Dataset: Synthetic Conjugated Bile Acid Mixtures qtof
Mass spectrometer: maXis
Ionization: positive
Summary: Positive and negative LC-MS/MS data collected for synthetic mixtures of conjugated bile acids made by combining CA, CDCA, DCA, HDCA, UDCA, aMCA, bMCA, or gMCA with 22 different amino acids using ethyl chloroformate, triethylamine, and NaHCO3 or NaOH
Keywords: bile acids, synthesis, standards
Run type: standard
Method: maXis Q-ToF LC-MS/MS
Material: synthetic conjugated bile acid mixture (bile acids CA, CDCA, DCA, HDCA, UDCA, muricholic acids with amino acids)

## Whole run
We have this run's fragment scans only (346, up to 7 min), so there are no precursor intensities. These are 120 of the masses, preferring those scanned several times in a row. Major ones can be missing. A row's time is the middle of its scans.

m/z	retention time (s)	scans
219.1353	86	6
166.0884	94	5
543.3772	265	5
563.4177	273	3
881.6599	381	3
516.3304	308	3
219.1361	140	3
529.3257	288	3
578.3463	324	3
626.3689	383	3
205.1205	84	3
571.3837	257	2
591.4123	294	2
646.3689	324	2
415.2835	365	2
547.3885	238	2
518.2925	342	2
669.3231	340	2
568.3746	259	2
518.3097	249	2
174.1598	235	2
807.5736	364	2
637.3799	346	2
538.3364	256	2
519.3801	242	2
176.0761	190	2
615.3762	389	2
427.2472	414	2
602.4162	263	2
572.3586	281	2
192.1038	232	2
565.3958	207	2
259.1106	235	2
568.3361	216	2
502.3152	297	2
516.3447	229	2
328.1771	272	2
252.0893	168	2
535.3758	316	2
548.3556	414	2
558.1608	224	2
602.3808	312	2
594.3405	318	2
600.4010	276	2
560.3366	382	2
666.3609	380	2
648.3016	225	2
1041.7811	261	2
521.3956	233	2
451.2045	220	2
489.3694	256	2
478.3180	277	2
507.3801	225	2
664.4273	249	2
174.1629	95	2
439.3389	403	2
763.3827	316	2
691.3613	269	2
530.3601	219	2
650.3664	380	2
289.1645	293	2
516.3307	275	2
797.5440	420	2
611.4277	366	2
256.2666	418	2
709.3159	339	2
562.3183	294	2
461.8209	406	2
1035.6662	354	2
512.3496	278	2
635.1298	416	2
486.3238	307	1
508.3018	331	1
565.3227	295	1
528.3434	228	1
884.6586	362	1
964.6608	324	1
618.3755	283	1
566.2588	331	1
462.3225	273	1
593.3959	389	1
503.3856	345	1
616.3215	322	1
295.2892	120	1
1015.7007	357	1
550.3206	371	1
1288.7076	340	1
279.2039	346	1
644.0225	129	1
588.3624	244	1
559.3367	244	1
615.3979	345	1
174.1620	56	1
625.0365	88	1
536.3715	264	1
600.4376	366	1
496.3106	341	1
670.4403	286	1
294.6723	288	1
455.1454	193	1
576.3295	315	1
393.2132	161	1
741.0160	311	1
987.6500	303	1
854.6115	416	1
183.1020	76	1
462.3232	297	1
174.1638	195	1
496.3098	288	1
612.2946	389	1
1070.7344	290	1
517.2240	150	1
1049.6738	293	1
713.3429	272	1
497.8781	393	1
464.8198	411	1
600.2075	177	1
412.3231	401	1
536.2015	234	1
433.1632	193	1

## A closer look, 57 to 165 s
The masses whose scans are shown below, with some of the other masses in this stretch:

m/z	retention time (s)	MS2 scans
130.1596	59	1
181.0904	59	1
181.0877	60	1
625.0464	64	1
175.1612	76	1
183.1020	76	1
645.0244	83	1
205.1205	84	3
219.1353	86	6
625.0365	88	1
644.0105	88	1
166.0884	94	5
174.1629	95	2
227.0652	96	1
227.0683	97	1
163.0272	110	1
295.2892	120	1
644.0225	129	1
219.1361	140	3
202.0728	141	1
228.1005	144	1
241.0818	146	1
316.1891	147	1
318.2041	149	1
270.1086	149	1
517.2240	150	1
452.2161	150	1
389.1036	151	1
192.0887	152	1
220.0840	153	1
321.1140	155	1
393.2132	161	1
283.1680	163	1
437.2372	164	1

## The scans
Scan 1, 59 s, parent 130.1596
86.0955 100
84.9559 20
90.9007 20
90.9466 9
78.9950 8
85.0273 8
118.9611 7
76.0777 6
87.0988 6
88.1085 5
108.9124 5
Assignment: Ion formula probably C8H20N+. The call may need more than this one scan.

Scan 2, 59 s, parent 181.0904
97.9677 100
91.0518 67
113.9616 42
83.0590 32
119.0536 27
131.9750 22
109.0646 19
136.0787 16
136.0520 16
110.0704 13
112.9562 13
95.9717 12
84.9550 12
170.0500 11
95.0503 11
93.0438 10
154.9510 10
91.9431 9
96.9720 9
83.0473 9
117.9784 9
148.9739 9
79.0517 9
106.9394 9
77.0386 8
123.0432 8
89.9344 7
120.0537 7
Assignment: The ion at 91.0518 would be the monomer if this is a proton-bound dimer. No formula scored well. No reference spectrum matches.

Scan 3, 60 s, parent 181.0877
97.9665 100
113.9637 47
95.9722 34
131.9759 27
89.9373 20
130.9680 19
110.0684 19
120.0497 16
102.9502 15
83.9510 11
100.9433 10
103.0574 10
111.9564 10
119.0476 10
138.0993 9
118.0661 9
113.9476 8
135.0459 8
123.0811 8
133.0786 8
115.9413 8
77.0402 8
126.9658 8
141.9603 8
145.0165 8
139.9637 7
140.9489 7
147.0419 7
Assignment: Low-mass fragments fit 118.0661 C8H8N+. No formula scored well. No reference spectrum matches.

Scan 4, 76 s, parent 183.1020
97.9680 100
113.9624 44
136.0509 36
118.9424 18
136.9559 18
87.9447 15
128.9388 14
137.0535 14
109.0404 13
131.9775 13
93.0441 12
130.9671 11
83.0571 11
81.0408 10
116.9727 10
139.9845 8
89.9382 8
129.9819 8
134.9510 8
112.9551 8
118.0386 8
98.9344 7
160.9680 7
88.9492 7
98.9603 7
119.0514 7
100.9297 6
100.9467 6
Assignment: Ion formula probably C10H15O3+. Some main peaks are unassigned, so the spectrum may be mixed.

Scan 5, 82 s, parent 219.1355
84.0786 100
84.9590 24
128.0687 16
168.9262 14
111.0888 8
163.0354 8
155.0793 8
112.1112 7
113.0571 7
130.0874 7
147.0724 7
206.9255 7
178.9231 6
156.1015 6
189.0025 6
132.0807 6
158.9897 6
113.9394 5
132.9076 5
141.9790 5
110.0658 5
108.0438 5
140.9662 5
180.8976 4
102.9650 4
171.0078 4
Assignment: Ion formula probably C9H19N2O4+. A better scan would help confirm this.

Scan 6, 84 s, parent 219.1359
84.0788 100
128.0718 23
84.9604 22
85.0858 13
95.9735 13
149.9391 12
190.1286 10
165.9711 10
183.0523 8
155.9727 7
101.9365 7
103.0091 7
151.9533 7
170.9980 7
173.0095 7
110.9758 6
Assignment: Ion formula C9H19N2O4+; adduct and structure open. A better scan would help confirm this.

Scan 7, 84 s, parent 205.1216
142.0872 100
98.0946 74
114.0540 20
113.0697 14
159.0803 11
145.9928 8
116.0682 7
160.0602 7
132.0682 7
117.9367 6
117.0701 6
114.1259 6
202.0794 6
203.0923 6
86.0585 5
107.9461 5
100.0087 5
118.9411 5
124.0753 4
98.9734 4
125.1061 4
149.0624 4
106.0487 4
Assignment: Precursor loses C2H6O to 159.0803. Low-mass fragments fit 117.0701 C9H9+. No formula scored well. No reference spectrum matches.

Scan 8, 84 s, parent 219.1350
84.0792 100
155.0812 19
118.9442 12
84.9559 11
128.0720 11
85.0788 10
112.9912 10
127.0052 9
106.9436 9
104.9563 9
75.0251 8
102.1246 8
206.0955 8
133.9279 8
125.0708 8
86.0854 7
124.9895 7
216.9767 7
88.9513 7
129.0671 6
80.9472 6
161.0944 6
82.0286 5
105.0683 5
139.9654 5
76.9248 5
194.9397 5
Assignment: Ion formula C9H19N2O4+; adduct and structure open. A better scan would help confirm this.

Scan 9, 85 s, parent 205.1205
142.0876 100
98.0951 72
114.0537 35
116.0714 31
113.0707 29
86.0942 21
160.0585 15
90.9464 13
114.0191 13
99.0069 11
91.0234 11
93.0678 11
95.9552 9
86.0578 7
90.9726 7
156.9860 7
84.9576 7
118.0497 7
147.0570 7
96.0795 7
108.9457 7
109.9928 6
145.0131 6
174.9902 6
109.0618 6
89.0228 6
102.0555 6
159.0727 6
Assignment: Low-mass fragments fit 142.0876 C7H12NO2+, 116.0714 C5H10NO2+, 102.0555 C4H8NO2+. No formula scored well. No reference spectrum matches.

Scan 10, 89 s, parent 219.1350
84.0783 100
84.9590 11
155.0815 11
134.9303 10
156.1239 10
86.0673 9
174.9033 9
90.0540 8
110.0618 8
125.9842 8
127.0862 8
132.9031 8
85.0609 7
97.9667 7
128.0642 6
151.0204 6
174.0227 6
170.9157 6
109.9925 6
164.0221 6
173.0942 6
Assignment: Ion formula C9H19N2O4+; adduct and structure open. A better scan would help confirm this.

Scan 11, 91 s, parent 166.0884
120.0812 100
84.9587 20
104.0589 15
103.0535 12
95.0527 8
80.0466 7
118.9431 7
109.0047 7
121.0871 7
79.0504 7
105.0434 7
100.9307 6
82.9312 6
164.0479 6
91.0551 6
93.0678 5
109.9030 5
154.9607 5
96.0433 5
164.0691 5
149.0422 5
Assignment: Low-mass fragments fit 120.0812 C8H10N+, 91.0551 C7H7+. Often a marker: 120.0812 (phenylalanine immonium); isomers are possible. No formula scored well. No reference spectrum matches.

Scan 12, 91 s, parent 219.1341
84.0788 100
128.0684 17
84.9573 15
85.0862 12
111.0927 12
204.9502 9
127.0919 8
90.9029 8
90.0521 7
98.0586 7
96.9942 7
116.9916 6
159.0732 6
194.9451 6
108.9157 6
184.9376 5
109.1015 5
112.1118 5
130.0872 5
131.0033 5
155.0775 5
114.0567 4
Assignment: Likely formula C9H18N2O4 ([M+H]+, ion C9H19N2O4+).

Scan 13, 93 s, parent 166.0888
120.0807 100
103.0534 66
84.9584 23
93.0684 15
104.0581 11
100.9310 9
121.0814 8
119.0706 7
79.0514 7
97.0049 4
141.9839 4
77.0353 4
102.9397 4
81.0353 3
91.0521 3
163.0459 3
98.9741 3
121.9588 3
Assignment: No formula scored well. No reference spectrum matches.

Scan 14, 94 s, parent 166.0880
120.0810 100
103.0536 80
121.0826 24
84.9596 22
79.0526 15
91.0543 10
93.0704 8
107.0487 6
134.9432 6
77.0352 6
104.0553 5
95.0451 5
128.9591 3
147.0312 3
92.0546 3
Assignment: Low-mass fragments fit 120.0810 C8H10N+, 93.0704 C7H9+, 91.0543 C7H7+. Often a marker: 120.0810 (phenylalanine immonium); isomers are possible. No formula scored well. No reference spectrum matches.

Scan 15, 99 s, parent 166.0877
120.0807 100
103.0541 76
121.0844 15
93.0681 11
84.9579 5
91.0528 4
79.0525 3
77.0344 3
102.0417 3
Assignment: Neutral formula C9H11NO2 ([M+H]+); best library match Phenylalanine, SMILES C(=O)(O)C(N)Cc1ccccc1. Class: Organic acids and derivatives > Carboxylic acids and derivatives.
Peaks:
- 120.0807 C8H10N+ phenylalanine immonium
- 103.0541 C8H7+ loss of CH5NO2

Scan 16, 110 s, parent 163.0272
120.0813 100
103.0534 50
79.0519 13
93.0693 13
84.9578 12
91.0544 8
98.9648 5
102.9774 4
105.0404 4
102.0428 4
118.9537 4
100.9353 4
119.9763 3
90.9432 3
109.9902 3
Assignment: No formula scored well. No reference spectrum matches.

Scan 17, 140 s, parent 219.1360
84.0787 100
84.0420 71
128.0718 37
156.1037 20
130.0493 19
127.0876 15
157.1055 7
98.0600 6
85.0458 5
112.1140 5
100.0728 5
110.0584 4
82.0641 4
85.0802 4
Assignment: Precursor loses C3H9NO2 to 128.0718. Low-mass fragments fit 128.0718 C6H10NO2+, 127.0876 C6H11N2O+. No formula scored well. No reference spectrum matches.

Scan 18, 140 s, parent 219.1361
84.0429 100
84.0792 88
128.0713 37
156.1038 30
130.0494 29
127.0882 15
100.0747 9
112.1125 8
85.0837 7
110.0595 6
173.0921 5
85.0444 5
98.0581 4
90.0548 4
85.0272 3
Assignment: Low-mass fragments fit 112.1125 C7H14N+. No formula scored well. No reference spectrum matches.

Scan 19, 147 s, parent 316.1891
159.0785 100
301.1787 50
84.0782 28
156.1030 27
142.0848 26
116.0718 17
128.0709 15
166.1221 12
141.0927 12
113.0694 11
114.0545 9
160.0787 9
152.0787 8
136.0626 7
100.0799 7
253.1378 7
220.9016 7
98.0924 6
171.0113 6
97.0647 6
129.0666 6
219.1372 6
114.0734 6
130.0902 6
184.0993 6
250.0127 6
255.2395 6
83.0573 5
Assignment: Ion formula probably C17H27NNaO3+. Confidence 0.52.
Peaks:
- 166.1221 C10H16NO+
- 159.0785 C9H12NaO+
- 156.1030 C8H14NO2+
- 142.0848 C5H13NNaO2+
- 128.0709 C6H10NO2+
- 116.0718 C5H10NO2+
- 114.0545 C5H8NO2+
- 97.0647 C6H9O+

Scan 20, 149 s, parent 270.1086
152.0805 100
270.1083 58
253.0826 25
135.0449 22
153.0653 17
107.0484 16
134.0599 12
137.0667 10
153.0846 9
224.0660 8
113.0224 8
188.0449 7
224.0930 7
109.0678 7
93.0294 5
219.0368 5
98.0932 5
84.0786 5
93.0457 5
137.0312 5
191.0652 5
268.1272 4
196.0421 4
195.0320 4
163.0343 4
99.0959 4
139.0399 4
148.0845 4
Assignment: Ion formula probably C11H16N3O5+. Confidence 0.55.
Peaks:
- 270.1083 C11H16N3O5+ (precursor)
- 253.0826 C11H13N2O5+ loss of NH3
- 224.0660 C9H10N3O4+ loss of C2H6O
- 188.0449 C9H6N3O2+
- 153.0653 C7H9N2O2+
- 135.0449 C8H7O2+
- 134.0599 C8H8NO+
- 93.0457 C5H5N2+

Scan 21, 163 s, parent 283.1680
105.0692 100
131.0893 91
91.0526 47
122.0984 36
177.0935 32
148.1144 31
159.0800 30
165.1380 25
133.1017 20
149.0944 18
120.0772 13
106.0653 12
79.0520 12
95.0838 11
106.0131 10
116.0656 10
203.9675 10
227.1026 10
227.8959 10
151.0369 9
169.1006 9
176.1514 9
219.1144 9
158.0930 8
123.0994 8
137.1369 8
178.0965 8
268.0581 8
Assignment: Low-mass fragments fit 133.1017 C10H13+, 106.0653 C7H8N+. No formula scored well. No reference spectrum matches.

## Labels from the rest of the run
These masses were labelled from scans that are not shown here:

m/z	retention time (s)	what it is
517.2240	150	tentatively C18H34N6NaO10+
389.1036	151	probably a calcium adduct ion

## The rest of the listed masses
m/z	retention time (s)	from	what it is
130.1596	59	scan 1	tentatively C8H20N+
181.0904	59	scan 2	unlabelled
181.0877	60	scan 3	unlabelled
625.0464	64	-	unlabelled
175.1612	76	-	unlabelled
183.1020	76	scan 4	tentatively C10H15O3+ (the spectrum may be mixed)
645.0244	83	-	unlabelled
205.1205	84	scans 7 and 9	unlabelled
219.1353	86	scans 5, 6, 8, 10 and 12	probably C9H18N2O4 [M+H]+
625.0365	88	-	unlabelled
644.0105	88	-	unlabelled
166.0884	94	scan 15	putatively Phenylalanine, C9H11NO2 [M+H]+
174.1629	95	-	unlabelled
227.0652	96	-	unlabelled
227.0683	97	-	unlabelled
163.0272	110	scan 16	unlabelled
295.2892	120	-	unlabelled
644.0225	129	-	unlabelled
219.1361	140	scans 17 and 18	unlabelled
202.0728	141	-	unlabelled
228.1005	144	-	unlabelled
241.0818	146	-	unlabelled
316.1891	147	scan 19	tentatively C17H27NNaO3+
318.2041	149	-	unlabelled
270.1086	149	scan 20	tentatively C11H16N3O5+
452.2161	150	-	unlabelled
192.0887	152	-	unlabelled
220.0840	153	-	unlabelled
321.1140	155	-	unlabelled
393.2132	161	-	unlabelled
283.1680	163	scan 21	unlabelled
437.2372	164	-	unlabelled